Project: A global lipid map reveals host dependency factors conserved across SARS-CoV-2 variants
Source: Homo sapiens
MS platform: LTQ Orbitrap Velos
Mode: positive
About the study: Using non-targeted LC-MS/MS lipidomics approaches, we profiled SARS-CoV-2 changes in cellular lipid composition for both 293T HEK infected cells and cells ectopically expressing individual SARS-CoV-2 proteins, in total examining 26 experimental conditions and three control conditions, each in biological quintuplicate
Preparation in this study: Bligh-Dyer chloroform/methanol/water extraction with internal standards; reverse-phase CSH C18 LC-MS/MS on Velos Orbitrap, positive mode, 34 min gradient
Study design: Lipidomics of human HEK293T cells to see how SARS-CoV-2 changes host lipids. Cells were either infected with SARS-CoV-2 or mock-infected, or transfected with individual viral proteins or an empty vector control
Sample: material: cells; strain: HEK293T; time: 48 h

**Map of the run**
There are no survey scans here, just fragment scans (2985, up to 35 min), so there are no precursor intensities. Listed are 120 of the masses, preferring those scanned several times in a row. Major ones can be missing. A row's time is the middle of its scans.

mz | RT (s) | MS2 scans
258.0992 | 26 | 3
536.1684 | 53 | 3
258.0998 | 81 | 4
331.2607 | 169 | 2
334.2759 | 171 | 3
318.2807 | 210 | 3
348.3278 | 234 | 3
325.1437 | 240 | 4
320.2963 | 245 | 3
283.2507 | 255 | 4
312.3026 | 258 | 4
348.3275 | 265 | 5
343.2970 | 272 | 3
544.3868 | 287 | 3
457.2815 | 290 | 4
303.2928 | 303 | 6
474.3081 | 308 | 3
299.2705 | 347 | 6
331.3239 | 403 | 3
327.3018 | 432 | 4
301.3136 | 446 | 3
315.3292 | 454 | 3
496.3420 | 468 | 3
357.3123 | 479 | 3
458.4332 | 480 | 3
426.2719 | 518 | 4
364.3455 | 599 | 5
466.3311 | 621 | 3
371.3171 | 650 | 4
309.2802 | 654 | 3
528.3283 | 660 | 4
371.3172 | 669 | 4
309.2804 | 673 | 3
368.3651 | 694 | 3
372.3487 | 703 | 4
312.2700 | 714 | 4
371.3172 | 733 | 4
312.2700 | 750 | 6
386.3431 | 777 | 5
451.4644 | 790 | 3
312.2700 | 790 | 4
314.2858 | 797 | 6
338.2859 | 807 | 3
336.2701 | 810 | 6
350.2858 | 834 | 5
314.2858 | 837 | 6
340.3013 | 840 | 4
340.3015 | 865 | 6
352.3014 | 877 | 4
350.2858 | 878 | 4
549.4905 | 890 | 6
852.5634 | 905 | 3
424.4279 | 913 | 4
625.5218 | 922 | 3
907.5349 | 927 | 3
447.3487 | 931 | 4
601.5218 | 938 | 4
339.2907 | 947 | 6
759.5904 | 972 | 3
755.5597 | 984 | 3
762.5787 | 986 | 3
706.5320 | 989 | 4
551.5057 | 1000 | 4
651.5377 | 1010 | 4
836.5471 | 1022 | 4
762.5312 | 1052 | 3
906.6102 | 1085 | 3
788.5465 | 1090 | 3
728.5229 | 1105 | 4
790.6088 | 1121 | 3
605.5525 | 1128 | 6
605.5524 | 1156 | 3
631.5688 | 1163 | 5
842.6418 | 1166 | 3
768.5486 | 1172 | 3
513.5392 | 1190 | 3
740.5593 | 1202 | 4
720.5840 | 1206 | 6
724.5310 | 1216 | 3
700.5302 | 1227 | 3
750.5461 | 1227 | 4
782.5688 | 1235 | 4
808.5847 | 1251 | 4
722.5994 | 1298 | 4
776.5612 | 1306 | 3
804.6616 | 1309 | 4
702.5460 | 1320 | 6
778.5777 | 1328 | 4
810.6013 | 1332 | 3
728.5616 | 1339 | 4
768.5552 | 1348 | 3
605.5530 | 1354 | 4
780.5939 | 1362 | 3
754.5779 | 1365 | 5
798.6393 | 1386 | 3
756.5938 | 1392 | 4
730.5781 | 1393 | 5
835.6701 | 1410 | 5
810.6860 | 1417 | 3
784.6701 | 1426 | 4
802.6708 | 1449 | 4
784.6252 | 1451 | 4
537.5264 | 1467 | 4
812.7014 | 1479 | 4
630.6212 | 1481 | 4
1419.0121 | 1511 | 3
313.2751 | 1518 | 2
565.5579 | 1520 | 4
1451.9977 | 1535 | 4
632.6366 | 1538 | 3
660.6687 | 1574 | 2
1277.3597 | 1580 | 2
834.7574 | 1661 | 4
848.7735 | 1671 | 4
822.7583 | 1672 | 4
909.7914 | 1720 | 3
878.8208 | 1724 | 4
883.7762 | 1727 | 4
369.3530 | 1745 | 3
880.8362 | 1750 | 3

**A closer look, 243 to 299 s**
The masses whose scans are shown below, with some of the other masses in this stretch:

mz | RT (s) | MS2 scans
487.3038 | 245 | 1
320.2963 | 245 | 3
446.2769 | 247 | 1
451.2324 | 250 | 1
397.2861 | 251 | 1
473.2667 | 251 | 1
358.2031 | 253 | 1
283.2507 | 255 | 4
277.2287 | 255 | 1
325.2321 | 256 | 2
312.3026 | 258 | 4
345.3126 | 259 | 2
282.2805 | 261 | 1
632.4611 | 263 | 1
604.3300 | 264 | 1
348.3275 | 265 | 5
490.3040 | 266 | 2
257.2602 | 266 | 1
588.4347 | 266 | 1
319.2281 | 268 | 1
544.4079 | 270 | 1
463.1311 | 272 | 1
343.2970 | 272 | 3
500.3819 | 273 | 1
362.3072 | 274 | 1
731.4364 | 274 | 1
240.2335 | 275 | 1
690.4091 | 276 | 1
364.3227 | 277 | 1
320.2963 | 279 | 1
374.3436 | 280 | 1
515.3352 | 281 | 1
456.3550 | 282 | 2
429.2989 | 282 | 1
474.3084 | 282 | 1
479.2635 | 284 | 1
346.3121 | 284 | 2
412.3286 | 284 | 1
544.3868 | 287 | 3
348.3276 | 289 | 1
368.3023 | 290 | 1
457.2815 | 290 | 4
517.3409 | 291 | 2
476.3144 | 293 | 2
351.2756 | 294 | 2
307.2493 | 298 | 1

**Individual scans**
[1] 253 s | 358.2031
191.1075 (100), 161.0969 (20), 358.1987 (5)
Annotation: [M+NH4]+ of C21H24O4, probably Bisphenol A diglycidyl ether, CC(C)(c1ccc(OCC2CO2)cc1)c1ccc(OCC2CO2)cc1. Confidence 0.90.
Structure candidates for C21H24O4 [M+NH4]+, most likely first: Bisphenol A diglycidyl ether, CC(C)(c1ccc(OCC2CO2)cc1)c1ccc(OCC2CO2)cc1 (0.90); none of these (0.10)
Annotated peaks: 358.1987 = C21H28NO4+ precursor; 191.1075 = C12H15O2+; 161.0969 = C11H13O+

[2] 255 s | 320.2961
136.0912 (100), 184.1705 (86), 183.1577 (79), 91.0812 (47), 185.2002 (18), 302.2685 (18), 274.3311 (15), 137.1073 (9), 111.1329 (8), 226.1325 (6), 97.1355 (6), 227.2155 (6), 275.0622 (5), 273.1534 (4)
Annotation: Tentative composition C21H38NO+. Some main peaks are unassigned, so the spectrum may be mixed.

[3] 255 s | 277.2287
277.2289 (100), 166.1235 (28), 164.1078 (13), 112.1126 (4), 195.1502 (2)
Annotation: Tentative composition C17H29N2O+. Confidence 0.56.
Annotated peaks: 277.2289 = C17H29N2O+ precursor; 195.1502 = C11H19N2O+; 166.1235 = C10H16NO+; 164.1078 = C10H14NO+; 112.1126 = C7H14N+

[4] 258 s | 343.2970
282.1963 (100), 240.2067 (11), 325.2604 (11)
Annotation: Tentative composition C19H39N2O3+. Some main peaks are unassigned, so the spectrum may be mixed.

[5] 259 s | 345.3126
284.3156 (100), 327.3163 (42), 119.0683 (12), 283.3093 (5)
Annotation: Tentative composition C19H41N2O3+. This scan alone may not settle the call. Some main peaks are unassigned, so the spectrum may be mixed.

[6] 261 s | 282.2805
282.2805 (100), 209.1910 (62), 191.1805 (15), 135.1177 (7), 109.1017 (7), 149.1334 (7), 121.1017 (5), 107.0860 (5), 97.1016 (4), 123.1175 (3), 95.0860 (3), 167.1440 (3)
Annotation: Tentative composition C18H36NO+. Confidence 0.57.
Annotated peaks: 282.2805 = C18H36NO+ precursor; 209.1910 = C14H25O+; 167.1440 = C11H19O+; 149.1334 = C11H17+; 135.1177 = C10H15+; 123.1175 = C9H15+; 121.1017 = C9H13+; 109.1017 = C8H13+; 107.0860 = C8H11+; 97.1016 = C7H13+; 95.0860 = C7H11+

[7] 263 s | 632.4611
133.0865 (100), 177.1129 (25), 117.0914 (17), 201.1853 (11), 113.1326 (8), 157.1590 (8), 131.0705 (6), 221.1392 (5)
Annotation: Tentatively CCCCCCCCOCCOCCOCCOCCOCCOCCOCCOCCOCCOCCOCCO (C30H62O12, [M+NH4]+). Confidence 0.66.
Structure candidates for C30H62O12 [M+NH4]+, most likely first: CCCCCCCCOCCOCCOCCOCCOCCOCCOCCOCCOCCOCCOCCO (0.66); none of these (0.34)
Annotated peaks: 221.1392 = C10H21O5+; 201.1853 = C12H25O2+; 177.1129 = C8H17O4+; 157.1590 = C10H21O+; 133.0865 = C6H13O3+; 131.0705 = C6H11O3+; 117.0914 = C6H13O2+; 113.1326 = C8H17+

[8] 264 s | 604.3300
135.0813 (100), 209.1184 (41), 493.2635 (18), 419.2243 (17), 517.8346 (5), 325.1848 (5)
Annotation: [M+NH4]+ of C36H42O7, probably CC(C)(c1ccc(O)cc1)c1ccc(OCC(O)COc2ccc(C(C)(C)c3ccc(OCC(O)CO)cc3)cc2)cc1. Confidence 0.75. Class: Benzene and substituted derivatives.
Structure candidates for C36H42O7 [M+NH4]+, most likely first: CC(C)(c1ccc(O)cc1)c1ccc(OCC(O)COc2ccc(C(C)(C)c3ccc(OCC(O)CO)cc3)cc2)cc1 (0.75); CC(C)(c1ccc(OCC(O)CO)cc1)c1ccc(Oc2ccc(C(C)(C)c3ccc(OCC(O)CO)cc3)cc2)cc1 (0.04); none of these (0.21)
Annotated peaks: 493.2635 = C33H35NO3+•; 419.2243 = C27H31O4+; 209.1184 = C12H17O3+; 135.0813 = C9H11O+

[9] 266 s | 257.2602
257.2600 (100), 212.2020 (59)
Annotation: Tentative composition C15H33N2O+. Confidence 0.54.
Annotated peaks: 257.2600 = C15H33N2O+ precursor; 212.2020 = C13H26NO+

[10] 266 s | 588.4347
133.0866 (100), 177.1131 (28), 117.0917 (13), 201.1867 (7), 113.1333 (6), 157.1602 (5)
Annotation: Tentatively CCCCCCCCOCCOCCOCCOCCOCCOCCOCCOCCOCCOCCO (C28H58O11, [M+NH4]+). Confidence 0.60.
Structure candidates for C28H58O11 [M+NH4]+, most likely first: CCCCCCCCOCCOCCOCCOCCOCCOCCOCCOCCOCCOCCO (0.60); CCCCC(CC)COCCOCCOCCOCCOCCOCCOCCOCCOCCOCCO (0.05); none of these (0.35)
Annotated peaks: 201.1867 = C12H25O2+; 177.1131 = C8H17O4+; 157.1602 = C10H21O+; 133.0866 = C6H13O3+; 117.0917 = C6H13O2+; 113.1333 = C8H17+

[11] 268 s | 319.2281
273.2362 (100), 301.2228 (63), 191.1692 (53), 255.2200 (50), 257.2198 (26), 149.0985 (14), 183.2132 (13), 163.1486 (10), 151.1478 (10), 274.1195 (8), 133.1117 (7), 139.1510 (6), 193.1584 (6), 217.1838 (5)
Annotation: Tentative composition C20H31O3+. Some main peaks are unassigned, so the spectrum may be mixed.

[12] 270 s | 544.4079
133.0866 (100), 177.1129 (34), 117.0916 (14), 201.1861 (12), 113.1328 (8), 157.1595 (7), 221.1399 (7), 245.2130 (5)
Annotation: Tentatively CCCCCCCCOCCOCCOCCOCCOCCOCCOCCOCCOCCO (C26H54O10, [M+NH4]+). Confidence 0.55.
Structure candidates for C26H54O10 [M+NH4]+, most likely first: CCCCCCCCOCCOCCOCCOCCOCCOCCOCCOCCOCCO (0.55); CCCCC(CC)COCCOCCOCCOCCOCCOCCOCCOCCOCCO (0.06); none of these (0.39)
Annotated peaks: 245.2130 = C14H29O3+; 221.1399 = C10H21O5+; 201.1861 = C12H25O2+; 177.1129 = C8H17O4+; 157.1595 = C10H21O+; 133.0866 = C6H13O3+; 117.0916 = C6H13O2+; 113.1328 = C8H17+

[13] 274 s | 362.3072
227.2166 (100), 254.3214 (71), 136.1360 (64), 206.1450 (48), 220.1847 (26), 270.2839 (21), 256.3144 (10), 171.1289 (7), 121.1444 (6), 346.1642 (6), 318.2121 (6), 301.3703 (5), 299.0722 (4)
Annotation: Tentative composition C23H40NO2+. This scan alone may not settle the call. Some main peaks are unassigned, so the spectrum may be mixed.

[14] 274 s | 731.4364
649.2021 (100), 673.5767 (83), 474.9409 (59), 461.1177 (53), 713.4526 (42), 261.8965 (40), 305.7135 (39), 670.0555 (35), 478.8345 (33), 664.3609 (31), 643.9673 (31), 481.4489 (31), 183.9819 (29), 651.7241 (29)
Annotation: Tentative composition C36H63N2O13+. Another ion of the same compound would help confirm this. Some main peaks are unassigned, so the spectrum may be mixed.

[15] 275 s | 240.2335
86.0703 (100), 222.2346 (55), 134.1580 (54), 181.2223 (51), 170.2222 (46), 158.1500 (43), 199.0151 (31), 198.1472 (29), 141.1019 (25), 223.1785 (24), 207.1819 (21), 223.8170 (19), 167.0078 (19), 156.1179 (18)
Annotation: Tentative composition C15H30NO+. This scan alone may not settle the call. Some main peaks are unassigned, so the spectrum may be mixed.

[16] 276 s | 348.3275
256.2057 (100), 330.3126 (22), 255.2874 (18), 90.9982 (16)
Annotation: Tentative composition C23H42NO+. Some main peaks are unassigned, so the spectrum may be mixed.

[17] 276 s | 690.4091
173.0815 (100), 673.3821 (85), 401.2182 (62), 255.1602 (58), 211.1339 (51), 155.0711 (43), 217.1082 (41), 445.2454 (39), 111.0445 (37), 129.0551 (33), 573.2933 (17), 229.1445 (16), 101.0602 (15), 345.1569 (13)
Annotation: Likely formula C34H56O13 ([M+NH4]+, ion C34H60NO13+). Confidence 0.81.
Annotated peaks: 673.3821 = C34H57O13+; 573.2933 = C28H45O12+; 445.2454 = C22H37O9+; 401.2182 = C20H33O8+; 345.1569 = C16H25O8+; 255.1602 = C14H23O4+; 229.1445 = C12H21O4+; 217.1082 = C10H17O5+; 211.1339 = C12H19O3+; 173.0815 = C8H13O4+; 155.0711 = C8H11O3+; 129.0551 = C6H9O3+; 111.0445 = C6H7O2+; 101.0602 = C5H9O2+

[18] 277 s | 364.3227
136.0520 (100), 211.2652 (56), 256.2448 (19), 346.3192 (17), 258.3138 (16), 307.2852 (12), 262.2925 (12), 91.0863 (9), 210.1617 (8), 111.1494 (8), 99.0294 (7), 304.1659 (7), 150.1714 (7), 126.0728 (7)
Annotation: Tentative composition C23H42NO2+.

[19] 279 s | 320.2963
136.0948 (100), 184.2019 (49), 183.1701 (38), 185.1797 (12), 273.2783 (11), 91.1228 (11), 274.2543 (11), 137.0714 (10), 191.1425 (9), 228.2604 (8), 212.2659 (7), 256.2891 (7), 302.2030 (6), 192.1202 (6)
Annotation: Tentative composition C21H38NO+. This scan alone may not settle the call. Some main peaks are unassigned, so the spectrum may be mixed.

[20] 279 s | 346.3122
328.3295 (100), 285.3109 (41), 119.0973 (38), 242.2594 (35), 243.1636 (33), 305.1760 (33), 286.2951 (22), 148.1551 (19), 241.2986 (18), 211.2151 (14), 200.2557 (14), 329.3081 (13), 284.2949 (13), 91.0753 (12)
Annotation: Tentative composition C23H40NO+. This scan alone may not settle the call. Some main peaks are unassigned, so the spectrum may be mixed.

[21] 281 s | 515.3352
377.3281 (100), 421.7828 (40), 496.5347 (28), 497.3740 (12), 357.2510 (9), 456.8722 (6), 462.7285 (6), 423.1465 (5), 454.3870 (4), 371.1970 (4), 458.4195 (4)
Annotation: The ion is C26H47N2O8+. Another ion of the same compound would help confirm this.

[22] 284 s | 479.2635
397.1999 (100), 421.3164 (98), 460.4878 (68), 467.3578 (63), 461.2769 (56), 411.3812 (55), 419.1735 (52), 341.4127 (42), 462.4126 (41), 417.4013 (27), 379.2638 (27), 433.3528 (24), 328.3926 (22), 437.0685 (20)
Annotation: Tentative composition C24H40NaO8+. Some main peaks are unassigned, so the spectrum may be mixed.

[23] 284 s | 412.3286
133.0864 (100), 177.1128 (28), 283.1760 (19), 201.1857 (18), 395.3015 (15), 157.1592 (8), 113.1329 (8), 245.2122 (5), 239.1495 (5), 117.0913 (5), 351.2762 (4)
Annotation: Tentatively CCCCCCCCOCCOCCOCCOCCOCCOCCO (C20H42O7, [M+NH4]+). Confidence 0.54.
Structure candidates for C20H42O7 [M+NH4]+, most likely first: CCCCCCCCOCCOCCOCCOCCOCCOCCO (0.54); none of these (0.46)
Annotated peaks: 395.3015 = C20H43O7+; 351.2762 = C18H39O6+; 283.1760 = C12H27O7+; 239.1495 = C10H23O6+; 201.1857 = C12H25O2+; 177.1128 = C8H17O4+; 157.1592 = C10H21O+; 133.0864 = C6H13O3+; 117.0913 = C6H13O2+; 113.1329 = C8H17+

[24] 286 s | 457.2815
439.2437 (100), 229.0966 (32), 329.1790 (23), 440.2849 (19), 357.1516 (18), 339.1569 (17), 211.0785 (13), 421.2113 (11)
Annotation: Tentative composition C24H41O8+. This scan alone may not settle the call. Some main peaks are unassigned, so the spectrum may be mixed.

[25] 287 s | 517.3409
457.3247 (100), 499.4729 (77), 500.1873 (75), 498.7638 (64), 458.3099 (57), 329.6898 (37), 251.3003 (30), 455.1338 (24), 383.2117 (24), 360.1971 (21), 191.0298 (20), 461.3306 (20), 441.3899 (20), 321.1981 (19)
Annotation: Tentative composition C28H45N4O5+. This scan alone may not settle the call. Some main peaks are unassigned, so the spectrum may be mixed.

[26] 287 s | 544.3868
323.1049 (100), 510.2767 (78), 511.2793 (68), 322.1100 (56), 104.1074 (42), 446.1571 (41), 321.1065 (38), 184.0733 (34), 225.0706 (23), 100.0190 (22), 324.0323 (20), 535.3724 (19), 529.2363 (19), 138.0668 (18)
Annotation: By mass alone: 138.0668 C6H8N3O+, 104.1074 C5H14NO+. Often a marker: 104.1074 (choline); isomers are possible. No formula scored well. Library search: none.

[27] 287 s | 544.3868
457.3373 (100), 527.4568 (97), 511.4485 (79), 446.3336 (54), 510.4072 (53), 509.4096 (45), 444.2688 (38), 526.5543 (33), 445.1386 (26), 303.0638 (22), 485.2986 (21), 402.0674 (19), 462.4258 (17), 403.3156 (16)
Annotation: Tentative composition C29H54NO8+. This scan alone may not settle the call. Some main peaks are unassigned, so the spectrum may be mixed.

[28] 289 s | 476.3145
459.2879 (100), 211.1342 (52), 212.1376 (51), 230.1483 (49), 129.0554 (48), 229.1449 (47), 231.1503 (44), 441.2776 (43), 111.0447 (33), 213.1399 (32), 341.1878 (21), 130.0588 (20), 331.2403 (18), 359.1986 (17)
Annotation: Precursor loses NH3 to 459.2879, H2O + NH3 to 441.2776. By mass alone: 129.0554 C6H9O3+, 111.0447 C6H7O2+. No formula scored well. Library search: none.

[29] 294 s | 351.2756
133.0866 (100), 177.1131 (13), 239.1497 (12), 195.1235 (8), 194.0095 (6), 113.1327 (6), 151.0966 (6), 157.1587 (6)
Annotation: Tentatively 3,6,9,12,15-Pentaoxatricosan-1-ol, CCCCCCCCOCCOCCOCCOCCOCCO (C18H38O6, [M+H]+). Confidence 0.70.
Structure candidates for C18H38O6 [M+H]+, most likely first: 3,6,9,12,15-Pentaoxatricosan-1-ol, CCCCCCCCOCCOCCOCCOCCOCCO (0.70); none of these (0.30)
Annotated peaks: 239.1497 = C10H23O6+; 195.1235 = C8H19O5+; 177.1131 = C8H17O4+; 157.1587 = C10H21O+; 151.0966 = C6H15O4+; 133.0866 = C6H13O3+; 113.1327 = C8H17+

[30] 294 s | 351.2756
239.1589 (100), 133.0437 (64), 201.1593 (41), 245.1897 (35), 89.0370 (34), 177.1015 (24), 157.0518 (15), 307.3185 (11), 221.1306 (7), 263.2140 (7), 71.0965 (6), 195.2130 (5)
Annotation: The ion is C18H39O6+. This scan alone may not settle the call. Some main peaks are unassigned, so the spectrum may be mixed.

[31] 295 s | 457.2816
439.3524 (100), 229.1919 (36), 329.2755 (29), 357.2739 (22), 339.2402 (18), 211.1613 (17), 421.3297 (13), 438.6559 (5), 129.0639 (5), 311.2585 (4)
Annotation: Tentative composition C24H41O8+. This scan alone may not settle the call. Some main peaks are unassigned, so the spectrum may be mixed.

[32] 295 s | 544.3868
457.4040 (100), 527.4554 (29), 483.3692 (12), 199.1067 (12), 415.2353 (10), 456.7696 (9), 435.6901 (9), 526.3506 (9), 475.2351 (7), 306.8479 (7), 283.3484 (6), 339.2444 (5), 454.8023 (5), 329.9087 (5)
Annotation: Tentative composition C29H54NO8+. This scan alone may not settle the call. Some main peaks are unassigned, so the spectrum may be mixed.

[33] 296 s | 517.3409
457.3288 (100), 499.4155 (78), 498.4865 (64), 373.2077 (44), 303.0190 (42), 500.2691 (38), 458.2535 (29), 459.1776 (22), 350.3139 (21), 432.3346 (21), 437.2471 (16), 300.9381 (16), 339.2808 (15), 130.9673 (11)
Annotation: Tentative composition C28H45N4O5+. This scan alone may not settle the call. Some main peaks are unassigned, so the spectrum may be mixed.

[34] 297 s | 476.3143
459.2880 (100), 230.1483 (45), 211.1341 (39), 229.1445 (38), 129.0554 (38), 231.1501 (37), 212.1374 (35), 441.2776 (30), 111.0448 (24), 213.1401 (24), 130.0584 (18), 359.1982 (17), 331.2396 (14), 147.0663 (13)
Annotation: Tentative composition C24H44NO8+. The selected precursor is its M+2 isotope peak.

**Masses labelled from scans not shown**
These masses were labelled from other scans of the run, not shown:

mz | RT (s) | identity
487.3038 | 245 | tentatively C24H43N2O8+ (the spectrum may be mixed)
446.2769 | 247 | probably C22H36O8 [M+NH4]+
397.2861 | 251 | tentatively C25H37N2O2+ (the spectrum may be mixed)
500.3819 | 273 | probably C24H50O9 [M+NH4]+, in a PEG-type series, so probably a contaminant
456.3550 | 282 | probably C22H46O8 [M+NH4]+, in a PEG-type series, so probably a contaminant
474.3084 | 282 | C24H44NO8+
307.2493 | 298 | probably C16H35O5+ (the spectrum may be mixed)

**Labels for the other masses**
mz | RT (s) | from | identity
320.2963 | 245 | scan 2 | tentatively C21H38NO+ (the spectrum may be mixed)
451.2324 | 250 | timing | probably [M+Na]+ of the molecule that gives 446.2769 (C22H36O8)
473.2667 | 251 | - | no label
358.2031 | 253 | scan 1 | likely Bisphenol A diglycidyl ether, C21H24O4 [M+NH4]+, usually a lab contaminant
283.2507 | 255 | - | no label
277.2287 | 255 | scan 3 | tentatively C17H29N2O+
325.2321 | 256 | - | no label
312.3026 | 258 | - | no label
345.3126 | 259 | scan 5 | tentatively C19H41N2O3+ (the spectrum may be mixed)
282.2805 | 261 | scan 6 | tentatively C18H36NO+
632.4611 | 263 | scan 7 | tentatively CCCCCCCCOCCOCCOCCOCCOCCOCCOCCOCCOCCOCCOCCO, C30H62O12 [M+NH4]+, usually a lab contaminant
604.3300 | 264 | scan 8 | likely CC(C)(c1ccc(O)cc1)c1ccc(OCC(O)COc2ccc(C(C)(C)c3ccc(OCC(O)CO)cc3)cc2)cc1, C36H42O7 [M+NH4]+, usually a lab contaminant
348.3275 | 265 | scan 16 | tentatively C23H42NO+ (the spectrum may be mixed)
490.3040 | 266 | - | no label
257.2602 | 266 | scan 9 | tentatively C15H33N2O+
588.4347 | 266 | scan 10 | tentatively CCCCCCCCOCCOCCOCCOCCOCCOCCOCCOCCOCCOCCO, C28H58O11 [M+NH4]+, usually a lab contaminant
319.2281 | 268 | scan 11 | tentatively C20H31O3+ (the spectrum may be mixed)
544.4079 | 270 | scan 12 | tentatively CCCCCCCCOCCOCCOCCOCCOCCOCCOCCOCCOCCO, C26H54O10 [M+NH4]+, usually a lab contaminant
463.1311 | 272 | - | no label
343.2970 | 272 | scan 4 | tentatively C19H39N2O3+ (the spectrum may be mixed)
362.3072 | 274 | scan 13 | tentatively C23H40NO2+ (the spectrum may be mixed)
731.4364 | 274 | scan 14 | tentatively C36H63N2O13+ (the spectrum may be mixed)
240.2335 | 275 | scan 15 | tentatively C15H30NO+ (the spectrum may be mixed)
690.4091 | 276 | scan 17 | probably C34H56O13 [M+NH4]+
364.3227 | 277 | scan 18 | tentatively C23H42NO2+
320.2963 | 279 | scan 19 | tentatively C21H38NO+ (the spectrum may be mixed)
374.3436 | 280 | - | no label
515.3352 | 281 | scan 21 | probably C26H47N2O8+
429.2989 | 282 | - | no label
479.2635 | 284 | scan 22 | tentatively C24H40NaO8+ (the spectrum may be mixed)
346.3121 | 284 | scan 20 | tentatively C23H40NO+ (the spectrum may be mixed)
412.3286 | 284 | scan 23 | tentatively CCCCCCCCOCCOCCOCCOCCOCCOCCO, C20H42O7 [M+NH4]+, usually a lab contaminant
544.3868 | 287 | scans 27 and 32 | tentatively C29H54NO8+ (the spectrum may be mixed)
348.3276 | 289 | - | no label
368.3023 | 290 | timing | probably [M+NH4]+ of the molecule that gives 351.2756 (tentatively 3,6,9,12,15-Pentaoxatricosan-1-ol), usually a lab contaminant
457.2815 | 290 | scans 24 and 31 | tentatively C24H41O8+ (the spectrum may be mixed)
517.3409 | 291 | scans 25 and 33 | tentatively C28H45N4O5+ (the spectrum may be mixed)
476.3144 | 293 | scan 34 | perhaps an isotope peak of C24H44NO8+
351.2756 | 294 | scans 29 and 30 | tentatively 3,6,9,12,15-Pentaoxatricosan-1-ol, C18H38O6 [M+H]+, usually a lab contaminant

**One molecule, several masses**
- At 247 s, 2 masses probably come from one molecule, C22H36O8: 446.2769 [M+NH4]+ and 451.2324 [M+Na]+.
- At 294 s, 2 masses probably come from one molecule, tentatively 3,6,9,12,15-Pentaoxatricosan-1-ol (C18H38O6), usually a lab contaminant: 351.2756 [M+H]+ and 368.3023 [M+NH4]+.